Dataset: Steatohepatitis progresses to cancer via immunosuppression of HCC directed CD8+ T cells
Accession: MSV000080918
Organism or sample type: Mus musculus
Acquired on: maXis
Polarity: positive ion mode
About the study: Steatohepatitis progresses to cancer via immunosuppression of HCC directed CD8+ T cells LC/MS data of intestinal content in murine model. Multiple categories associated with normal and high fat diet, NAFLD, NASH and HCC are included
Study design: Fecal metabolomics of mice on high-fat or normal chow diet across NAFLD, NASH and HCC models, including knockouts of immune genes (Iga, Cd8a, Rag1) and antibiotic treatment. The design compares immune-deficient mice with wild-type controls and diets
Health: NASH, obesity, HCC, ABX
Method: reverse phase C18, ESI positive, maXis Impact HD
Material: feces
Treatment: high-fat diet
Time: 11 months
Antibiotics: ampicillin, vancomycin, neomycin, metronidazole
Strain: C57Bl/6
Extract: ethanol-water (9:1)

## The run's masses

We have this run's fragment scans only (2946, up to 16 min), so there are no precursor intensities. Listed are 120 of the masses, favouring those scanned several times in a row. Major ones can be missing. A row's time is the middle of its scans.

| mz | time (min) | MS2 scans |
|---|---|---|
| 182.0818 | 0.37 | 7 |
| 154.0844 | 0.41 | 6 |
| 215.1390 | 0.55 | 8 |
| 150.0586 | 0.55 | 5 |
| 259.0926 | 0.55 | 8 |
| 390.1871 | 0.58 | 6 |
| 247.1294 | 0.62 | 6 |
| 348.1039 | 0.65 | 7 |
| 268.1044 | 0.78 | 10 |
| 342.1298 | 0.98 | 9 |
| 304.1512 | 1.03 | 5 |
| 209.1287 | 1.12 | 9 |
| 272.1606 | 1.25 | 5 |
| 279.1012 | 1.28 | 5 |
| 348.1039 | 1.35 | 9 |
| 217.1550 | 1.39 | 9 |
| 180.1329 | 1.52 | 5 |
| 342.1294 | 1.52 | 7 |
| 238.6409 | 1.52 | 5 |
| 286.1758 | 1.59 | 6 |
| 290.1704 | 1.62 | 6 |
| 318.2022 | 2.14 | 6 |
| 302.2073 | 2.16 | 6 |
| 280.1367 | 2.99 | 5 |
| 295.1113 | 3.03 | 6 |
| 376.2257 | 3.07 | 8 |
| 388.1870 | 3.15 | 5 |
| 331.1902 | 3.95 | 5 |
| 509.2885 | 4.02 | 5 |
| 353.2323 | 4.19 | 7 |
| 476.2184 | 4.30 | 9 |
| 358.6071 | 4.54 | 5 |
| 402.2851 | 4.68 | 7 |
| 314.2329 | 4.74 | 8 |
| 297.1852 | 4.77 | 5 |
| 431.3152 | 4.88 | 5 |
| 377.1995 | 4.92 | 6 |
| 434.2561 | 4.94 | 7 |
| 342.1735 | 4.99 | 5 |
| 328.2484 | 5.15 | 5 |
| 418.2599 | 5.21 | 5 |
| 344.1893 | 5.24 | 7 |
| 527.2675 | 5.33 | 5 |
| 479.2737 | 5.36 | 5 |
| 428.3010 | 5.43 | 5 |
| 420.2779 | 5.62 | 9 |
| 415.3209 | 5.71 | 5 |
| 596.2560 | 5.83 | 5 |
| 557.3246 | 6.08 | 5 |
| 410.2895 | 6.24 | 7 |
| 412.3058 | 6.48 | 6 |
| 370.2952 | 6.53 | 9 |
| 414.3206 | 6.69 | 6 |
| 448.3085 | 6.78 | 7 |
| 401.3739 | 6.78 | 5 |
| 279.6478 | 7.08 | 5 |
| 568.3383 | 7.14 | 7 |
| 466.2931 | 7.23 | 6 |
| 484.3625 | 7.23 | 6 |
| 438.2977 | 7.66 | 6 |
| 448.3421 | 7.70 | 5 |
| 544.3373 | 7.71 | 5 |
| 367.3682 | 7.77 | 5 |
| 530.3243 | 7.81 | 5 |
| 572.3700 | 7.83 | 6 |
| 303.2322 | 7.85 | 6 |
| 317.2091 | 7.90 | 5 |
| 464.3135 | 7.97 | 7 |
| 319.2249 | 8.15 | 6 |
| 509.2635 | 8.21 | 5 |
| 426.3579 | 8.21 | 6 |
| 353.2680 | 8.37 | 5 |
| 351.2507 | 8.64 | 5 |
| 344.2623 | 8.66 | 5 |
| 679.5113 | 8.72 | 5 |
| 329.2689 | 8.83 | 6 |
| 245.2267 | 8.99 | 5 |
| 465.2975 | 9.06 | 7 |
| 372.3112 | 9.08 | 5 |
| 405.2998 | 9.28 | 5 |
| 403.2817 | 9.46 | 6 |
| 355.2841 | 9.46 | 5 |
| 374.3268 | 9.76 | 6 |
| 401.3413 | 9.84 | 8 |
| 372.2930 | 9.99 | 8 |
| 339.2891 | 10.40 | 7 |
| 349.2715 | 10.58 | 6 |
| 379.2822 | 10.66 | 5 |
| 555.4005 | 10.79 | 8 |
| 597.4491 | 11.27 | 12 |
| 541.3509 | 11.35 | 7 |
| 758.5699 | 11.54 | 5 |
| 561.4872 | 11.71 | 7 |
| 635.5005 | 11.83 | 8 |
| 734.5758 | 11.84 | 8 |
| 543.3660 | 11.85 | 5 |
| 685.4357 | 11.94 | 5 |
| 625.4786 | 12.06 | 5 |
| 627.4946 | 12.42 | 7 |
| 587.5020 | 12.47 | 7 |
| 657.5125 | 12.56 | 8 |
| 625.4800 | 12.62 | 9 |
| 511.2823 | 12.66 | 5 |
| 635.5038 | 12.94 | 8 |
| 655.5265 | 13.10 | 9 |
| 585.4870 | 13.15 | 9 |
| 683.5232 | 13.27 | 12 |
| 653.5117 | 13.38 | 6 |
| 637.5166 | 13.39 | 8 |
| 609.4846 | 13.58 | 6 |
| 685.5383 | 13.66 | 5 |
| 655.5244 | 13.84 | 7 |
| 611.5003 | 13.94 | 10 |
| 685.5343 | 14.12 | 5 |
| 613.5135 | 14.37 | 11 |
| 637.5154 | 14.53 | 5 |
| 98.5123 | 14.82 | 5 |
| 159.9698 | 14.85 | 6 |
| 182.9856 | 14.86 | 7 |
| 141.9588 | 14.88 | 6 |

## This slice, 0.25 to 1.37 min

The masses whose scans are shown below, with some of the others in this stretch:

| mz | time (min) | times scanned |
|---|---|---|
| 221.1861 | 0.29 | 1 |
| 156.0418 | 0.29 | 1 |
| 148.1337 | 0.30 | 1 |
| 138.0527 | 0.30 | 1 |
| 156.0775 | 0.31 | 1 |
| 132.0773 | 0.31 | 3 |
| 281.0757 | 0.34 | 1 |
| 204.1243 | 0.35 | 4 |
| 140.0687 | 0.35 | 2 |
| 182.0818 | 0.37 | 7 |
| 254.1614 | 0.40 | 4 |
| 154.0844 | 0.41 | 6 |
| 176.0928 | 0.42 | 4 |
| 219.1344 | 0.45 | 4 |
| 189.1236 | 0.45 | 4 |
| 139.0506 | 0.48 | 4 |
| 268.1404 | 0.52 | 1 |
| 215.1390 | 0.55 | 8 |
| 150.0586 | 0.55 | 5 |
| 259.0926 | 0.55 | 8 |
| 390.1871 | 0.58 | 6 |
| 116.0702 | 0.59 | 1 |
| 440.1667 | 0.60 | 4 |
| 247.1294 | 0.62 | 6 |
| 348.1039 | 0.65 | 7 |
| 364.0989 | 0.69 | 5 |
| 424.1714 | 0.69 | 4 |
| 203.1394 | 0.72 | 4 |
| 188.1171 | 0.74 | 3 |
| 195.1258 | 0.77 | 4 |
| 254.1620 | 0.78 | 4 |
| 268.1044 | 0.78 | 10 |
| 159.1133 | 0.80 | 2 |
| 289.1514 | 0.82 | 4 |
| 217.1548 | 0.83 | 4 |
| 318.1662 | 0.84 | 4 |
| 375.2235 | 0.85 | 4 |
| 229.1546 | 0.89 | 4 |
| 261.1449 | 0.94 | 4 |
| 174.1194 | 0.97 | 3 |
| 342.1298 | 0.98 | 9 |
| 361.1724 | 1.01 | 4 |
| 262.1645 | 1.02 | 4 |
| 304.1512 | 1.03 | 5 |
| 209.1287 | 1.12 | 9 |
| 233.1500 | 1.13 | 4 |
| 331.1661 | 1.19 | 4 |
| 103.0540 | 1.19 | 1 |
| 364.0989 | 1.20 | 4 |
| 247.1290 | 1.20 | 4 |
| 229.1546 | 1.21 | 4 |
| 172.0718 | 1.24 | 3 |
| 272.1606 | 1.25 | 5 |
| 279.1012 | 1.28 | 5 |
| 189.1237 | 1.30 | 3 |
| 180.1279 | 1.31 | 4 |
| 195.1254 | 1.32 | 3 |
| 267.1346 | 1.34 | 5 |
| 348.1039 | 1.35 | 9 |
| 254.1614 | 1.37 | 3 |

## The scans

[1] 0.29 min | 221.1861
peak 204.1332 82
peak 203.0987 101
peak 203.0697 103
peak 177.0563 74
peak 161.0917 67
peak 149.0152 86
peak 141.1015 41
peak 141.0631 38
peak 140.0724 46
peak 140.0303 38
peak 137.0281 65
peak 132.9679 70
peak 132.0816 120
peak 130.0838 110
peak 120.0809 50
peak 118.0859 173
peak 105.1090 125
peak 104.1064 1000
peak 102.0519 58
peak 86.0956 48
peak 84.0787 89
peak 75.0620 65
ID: Fragments with one fitting formula: 118.0859 C5H12NO2+, 104.1064 C5H14NO+.

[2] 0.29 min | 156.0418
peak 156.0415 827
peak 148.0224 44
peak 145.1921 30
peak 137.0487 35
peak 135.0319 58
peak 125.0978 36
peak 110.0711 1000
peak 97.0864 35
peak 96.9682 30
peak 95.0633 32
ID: Tentative composition C5H11KNO2+. This ion alone may not settle the call.

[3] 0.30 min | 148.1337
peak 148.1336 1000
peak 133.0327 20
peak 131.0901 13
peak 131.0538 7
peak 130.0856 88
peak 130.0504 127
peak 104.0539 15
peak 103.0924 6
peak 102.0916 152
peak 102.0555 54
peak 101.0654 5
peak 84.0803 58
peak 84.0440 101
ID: Precursor loses C2H6O to 102.0916. Tentative composition C7H18NO2+. A better scan would help confirm this.

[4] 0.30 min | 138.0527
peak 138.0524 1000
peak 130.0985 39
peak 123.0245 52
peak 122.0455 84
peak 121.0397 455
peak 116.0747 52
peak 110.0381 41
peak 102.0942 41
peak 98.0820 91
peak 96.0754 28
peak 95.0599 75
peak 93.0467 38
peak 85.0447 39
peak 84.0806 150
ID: No annotation.

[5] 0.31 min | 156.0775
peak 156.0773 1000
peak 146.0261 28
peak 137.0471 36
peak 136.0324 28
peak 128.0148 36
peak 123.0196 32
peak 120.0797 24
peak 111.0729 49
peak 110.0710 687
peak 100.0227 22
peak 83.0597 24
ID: Precursor loses CH2O2 to 110.0710. Likely histidine, NC(Cc1c[nH]cn1)C(=O)O (C6H9N3O2, [M+H]+). A better scan would help confirm this.
Structure candidates for C6H9N3O2 [M+H]+, most likely first: histidine, NC(Cc1c[nH]cn1)C(=O)O (75%); not listed (25%)

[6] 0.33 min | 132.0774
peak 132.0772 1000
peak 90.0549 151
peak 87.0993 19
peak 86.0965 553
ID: Ion formula C4H10N3O2+; adduct and structure open.

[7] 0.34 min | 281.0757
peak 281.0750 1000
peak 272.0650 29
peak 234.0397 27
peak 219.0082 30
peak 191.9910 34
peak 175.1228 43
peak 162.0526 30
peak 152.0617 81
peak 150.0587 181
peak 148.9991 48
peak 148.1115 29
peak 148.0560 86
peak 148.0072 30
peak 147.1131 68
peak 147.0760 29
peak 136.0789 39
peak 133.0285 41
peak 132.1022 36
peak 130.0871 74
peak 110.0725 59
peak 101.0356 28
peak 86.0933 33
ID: Fragments with one fitting formula: 147.0760 C5H11N2O3+, 130.0871 C6H12NO2+.

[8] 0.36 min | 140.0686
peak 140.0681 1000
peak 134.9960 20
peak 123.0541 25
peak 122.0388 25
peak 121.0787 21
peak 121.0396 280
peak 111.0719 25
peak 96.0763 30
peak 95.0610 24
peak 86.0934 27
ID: Tentative composition C5H11NNaO2+. This ion alone may not settle the call.

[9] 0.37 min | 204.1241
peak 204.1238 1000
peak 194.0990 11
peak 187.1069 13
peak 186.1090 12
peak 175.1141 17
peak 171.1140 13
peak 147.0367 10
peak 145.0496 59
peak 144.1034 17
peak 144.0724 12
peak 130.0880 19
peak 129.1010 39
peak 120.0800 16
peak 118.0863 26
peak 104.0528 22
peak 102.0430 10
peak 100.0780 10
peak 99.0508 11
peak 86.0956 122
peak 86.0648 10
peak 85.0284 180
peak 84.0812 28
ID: Precursor loses C3H9N to 145.0496. Ion formula C9H18NO4+; adduct and structure open. A better scan would help confirm this.

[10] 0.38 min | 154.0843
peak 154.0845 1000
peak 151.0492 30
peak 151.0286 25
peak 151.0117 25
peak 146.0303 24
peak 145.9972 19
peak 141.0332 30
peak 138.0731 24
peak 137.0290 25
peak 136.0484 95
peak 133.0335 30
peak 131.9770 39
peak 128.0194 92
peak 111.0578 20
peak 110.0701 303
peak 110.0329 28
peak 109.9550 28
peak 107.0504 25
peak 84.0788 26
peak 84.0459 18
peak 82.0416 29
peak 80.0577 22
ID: Ion C6H13NNaO2+, likely [M+Na]+ of C6H13NO2; structure open. A better scan would help confirm this.
Structure candidates for C6H13NO2 [M+Na]+, most likely first: Leucine, CC(C)CC(N)C(=O)O (22%); Isoleucine, CCC(C)C(N)C(=O)O (5%); not listed (73%)

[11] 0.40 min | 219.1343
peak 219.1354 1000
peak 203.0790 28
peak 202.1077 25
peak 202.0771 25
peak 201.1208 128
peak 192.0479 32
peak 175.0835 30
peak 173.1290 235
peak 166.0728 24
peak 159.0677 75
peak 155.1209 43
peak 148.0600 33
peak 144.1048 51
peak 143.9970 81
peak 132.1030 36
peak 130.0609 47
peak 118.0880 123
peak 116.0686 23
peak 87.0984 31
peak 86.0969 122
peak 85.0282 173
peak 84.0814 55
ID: Precursor loses NH3 to 202.1077, CH2O2 to 173.1290. Fragments with one fitting formula: 86.0969 C5H12N+, 85.0282 C4H5O2+, 84.0814 C5H10N+.

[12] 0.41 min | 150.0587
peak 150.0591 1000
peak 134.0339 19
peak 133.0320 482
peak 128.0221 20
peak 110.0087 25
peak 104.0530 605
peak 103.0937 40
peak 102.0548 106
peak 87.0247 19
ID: Precursor loses NH3 to 133.0320, CH2O2 to 104.0530, CH4S to 102.0548. Likely Methionine, CSCCC(N)C(=O)O (C5H11NO2S, [M+H]+). A better scan would help confirm this.
Structure candidates for C5H11NO2S [M+H]+, most likely first: Methionine, CSCCC(N)C(=O)O (85%); not listed (15%)

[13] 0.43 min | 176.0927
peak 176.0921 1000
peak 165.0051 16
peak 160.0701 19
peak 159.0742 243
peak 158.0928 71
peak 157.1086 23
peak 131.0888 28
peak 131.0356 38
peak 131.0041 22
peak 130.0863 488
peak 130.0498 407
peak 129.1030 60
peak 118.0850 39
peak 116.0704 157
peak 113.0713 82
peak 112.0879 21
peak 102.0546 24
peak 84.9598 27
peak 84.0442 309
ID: Precursor loses CH2O2 to 130.0863, C2H6O to 130.0498. Assigned product ions: 130.0863 C6H12NO2+, 130.0498 C5H8NO3+, 116.0704 C5H10NO2+, 102.0546 C4H8NO2+, 84.0442 C4H6NO+. Tentatively Poly(gamma-ethyl L-glutamate), CCOC(=O)CCC(N)C(=O)O (C7H13NO4, [M+H]+).
Structure candidates for C7H13NO4 [M+H]+, most likely first: Poly(gamma-ethyl L-glutamate), CCOC(=O)CCC(N)C(=O)O (58%); 2-(ethylamino)pentanedioic acid, CCNC(CCC(=O)O)C(=O)O (4%); 4-amino-5-ethoxy-5-oxopentanoic acid, CCOC(=O)C(N)CCC(=O)O (3%); not listed (35%)

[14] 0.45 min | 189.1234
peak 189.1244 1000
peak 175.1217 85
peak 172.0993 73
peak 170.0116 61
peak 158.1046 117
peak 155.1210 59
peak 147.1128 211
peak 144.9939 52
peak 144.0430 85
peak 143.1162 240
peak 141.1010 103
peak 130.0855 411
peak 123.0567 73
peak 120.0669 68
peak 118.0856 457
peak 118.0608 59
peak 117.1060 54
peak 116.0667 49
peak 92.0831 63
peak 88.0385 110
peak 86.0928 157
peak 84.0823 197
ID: Precursor loses C2H2O to 147.1128. Fragments: 147.1128 C6H15N2O2+, 130.0855 C6H12NO2+, 118.0856 C5H12NO2+, 88.0385 C3H6NO2+. Ion C8H17N2O3+, likely [M+H]+ of C8H16N2O3; structure open.

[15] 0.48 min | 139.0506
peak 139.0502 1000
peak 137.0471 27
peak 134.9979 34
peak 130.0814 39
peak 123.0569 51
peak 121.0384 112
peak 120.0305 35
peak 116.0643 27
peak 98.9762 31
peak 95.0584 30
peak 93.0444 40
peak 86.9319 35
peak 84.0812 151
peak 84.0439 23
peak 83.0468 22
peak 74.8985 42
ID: Precursor loses CH2O2 to 93.0444. Assigned ions: 93.0444 C5H5N2+, 84.0439 C4H6NO+. Ion C6H7N2O2+, likely [M+H]+ of C6H6N2O2; structure open.

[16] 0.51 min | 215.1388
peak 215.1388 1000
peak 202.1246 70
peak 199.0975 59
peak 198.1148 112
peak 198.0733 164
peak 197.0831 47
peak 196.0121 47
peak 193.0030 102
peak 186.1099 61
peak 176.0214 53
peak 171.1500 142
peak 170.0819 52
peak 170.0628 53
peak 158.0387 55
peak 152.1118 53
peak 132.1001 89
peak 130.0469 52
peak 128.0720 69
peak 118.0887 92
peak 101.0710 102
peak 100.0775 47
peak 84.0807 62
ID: Precursor loses CO2 to 171.1500, C2H7N to 170.0819. Peaks explained: 171.1500 C9H19N2O+, 170.0819 C8H12NO3+, 101.0710 C4H9N2O+, 84.0807 C5H10N+. Ion C10H19N2O3+, likely [M+H]+ of C10H18N2O3; structure open.

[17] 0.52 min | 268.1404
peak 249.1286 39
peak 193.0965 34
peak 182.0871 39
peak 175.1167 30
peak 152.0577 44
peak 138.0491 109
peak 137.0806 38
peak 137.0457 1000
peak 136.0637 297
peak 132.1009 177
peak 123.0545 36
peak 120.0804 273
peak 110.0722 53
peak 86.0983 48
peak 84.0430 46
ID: Peaks explained: 137.0457 C5H5N4O+, 120.0804 C8H10N+. Ion C11H18N5O3+, likely [M+H]+ of C11H17N5O3; structure open. Class: Carboxylic acids and derivatives.

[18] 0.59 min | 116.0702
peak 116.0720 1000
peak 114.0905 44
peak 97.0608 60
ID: Tentative composition C5H10NO2+. Possibly formed in the source.

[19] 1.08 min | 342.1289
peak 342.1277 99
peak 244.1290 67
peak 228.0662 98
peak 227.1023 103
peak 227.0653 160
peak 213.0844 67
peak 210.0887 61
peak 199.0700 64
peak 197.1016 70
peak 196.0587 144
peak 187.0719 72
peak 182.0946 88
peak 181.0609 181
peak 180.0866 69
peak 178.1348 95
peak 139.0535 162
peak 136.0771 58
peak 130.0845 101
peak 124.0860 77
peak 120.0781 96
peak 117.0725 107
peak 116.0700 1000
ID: Tentative composition C14H20N3O7+. A better scan would help confirm this.

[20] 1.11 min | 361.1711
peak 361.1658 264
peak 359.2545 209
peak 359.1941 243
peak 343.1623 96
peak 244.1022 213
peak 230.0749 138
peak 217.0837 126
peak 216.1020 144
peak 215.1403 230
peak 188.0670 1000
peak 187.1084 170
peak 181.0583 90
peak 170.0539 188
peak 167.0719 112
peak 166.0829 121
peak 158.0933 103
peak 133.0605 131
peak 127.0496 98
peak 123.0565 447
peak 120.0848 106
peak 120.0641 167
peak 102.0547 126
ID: Precursor loses C8H13NO5 to 158.0933. Fragments with one fitting formula: 127.0496 C5H7N2O2+, 102.0547 C4H8NO2+.

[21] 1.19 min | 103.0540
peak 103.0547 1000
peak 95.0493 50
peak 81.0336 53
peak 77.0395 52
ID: Tentative composition C8H7+.

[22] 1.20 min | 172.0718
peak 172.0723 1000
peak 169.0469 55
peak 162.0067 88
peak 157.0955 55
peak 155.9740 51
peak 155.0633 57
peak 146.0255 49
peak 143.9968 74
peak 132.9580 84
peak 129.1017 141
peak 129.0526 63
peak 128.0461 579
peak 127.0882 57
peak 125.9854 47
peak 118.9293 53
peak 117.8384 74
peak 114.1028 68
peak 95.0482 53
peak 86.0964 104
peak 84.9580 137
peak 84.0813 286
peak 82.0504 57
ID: Assigned ions: 128.0461 C4H6N3O2+, 84.0813 C5H10N+. Tentatively Metronidazole, Cc1ncc([N+](=O)[O-])n1CCO (C6H9N3O3, [M+H]+).
Structure candidates for C6H9N3O3 [M+H]+, most likely first: Metronidazole, Cc1ncc([N+](=O)[O-])n1CCO (61%); 2-(2-methyl-4-nitroimidazol-1-yl)ethanol, Cc1nc([N+](=O)[O-])cn1CCO (5%); not listed (34%)

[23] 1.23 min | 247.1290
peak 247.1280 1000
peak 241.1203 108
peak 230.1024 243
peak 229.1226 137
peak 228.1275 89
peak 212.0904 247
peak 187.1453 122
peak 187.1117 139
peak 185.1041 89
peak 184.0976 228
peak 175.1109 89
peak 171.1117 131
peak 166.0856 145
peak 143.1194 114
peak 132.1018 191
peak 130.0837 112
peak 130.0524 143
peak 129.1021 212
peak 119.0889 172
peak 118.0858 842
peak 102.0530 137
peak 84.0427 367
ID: Precursor loses NH3 to 230.1024, C5H7NO3 to 118.0858. Fragments: 230.1024 C10H16NO5+, 184.0976 C9H14NO3+, 129.1021 C6H13N2O+, 118.0858 C5H12NO2+. Ion C10H19N2O5+, likely [M+H]+ of C10H18N2O5; structure open. Class: Carboxylic acids and derivatives.
Structure candidates for C10H18N2O5 [M+H]+, most likely first: 2-amino-5-[[(1S)-1-carboxybutyl]amino]-5-oxopentanoic acid, CCCC(NC(=O)CCC(N)C(=O)O)C(=O)O (29%); gamma-glutamylvaline, CC(C)C(NC(=O)CCC(N)C(=O)O)C(=O)O (22%); 4-amino-5-[[(1S)-1-carboxybutyl]amino]-5-oxopentanoic acid, CCCC(NC(=O)C(N)CCC(=O)O)C(=O)O (3%); not listed (46%)

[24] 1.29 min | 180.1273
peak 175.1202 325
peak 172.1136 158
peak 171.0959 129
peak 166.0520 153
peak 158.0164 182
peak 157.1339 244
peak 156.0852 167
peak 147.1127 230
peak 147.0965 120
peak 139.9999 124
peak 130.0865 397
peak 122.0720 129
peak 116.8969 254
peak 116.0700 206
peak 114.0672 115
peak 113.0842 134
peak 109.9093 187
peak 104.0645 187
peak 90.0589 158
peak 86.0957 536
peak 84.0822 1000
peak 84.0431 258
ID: Fragments with one fitting formula: 86.0957 C5H12N+.

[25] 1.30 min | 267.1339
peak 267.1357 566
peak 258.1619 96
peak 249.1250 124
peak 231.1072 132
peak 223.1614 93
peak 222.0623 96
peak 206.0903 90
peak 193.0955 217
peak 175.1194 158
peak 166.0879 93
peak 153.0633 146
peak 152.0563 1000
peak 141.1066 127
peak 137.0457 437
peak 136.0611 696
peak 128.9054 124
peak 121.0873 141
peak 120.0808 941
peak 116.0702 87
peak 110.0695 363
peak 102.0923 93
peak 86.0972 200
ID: Fragments with one fitting formula: 120.0808 C8H10N+, 116.0702 C5H10NO2+, 86.0972 C5H12N+.

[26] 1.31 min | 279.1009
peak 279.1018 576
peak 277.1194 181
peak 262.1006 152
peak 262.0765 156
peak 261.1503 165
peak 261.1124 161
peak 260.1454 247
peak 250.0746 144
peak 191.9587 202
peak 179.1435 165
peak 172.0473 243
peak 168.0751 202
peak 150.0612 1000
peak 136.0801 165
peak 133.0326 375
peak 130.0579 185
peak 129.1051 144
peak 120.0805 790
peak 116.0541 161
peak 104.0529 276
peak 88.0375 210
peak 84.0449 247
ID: Assigned ions: 133.0326 C5H9O2S+, 120.0805 C8H10N+, 104.0529 C4H10NS+, 84.0449 C4H6NO+. Tentative composition C10H19N2O5S+.

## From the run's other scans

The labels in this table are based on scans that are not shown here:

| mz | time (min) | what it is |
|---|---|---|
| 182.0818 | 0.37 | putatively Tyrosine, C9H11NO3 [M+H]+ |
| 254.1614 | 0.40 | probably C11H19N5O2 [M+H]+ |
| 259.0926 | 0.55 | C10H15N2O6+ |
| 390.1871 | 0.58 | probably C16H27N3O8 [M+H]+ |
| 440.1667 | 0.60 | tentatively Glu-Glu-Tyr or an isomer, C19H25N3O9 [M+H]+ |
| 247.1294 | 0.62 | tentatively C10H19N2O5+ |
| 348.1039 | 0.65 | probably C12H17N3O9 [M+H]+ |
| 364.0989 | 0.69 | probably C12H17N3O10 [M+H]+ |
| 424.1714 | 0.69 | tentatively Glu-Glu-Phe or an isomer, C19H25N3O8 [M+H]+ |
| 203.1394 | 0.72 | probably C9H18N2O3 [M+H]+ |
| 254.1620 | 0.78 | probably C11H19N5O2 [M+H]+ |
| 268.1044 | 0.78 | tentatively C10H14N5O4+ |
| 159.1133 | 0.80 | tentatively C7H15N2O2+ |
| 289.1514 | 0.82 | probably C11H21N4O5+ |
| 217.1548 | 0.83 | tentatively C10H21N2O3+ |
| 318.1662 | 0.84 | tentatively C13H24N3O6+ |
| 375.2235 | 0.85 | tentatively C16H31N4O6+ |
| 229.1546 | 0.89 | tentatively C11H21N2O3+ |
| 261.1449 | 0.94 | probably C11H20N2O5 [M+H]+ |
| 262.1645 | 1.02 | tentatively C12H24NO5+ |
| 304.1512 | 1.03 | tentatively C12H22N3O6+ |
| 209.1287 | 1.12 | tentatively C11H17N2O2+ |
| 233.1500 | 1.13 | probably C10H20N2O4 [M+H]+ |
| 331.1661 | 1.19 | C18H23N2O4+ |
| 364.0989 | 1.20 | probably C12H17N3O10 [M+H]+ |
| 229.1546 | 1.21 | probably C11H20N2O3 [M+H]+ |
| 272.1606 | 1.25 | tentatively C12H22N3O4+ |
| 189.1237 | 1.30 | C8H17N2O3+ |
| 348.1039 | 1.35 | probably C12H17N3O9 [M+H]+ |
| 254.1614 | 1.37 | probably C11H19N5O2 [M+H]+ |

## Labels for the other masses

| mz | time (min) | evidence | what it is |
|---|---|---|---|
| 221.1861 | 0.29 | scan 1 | unlabelled |
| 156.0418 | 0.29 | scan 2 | tentatively C5H11KNO2+ |
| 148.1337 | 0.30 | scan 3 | tentatively C7H18NO2+ |
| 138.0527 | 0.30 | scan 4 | unlabelled |
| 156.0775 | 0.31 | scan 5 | likely histidine, C6H9N3O2 [M+H]+ |
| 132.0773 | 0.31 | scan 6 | probably C4H10N3O2+ |
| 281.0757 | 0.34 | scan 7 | unlabelled |
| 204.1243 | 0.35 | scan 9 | probably C9H18NO4+ |
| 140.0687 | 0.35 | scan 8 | tentatively C5H11NNaO2+ |
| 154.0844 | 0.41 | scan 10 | probably C6H13NO2 [M+Na]+ |
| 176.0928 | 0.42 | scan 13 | tentatively Poly(gamma-ethyl L-glutamate), C7H13NO4 [M+H]+ |
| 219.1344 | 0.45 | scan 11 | unlabelled |
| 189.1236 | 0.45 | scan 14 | probably C8H16N2O3 [M+H]+ |
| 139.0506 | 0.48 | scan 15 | probably C6H6N2O2 [M+H]+ |
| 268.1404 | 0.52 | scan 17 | probably C11H17N5O3 [M+H]+ |
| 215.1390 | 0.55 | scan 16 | probably C10H18N2O3 [M+H]+ |
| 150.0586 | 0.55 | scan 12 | likely Methionine, C5H11NO2S [M+H]+ |
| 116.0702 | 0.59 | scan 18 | tentatively C5H10NO2+ |
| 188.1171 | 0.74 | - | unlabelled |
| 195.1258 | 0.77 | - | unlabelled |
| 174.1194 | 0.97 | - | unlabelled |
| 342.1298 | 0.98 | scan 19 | tentatively C14H20N3O7+ |
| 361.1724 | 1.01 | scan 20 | unlabelled |
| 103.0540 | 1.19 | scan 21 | tentatively C8H7+ |
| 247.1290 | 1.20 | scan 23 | probably C10H18N2O5 [M+H]+ |
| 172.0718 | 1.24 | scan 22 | tentatively Metronidazole, C6H9N3O3 [M+H]+ |
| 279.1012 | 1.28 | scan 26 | tentatively C10H19N2O5S+ |
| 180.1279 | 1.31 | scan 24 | unlabelled |
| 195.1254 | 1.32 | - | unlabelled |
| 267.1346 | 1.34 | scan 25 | unlabelled |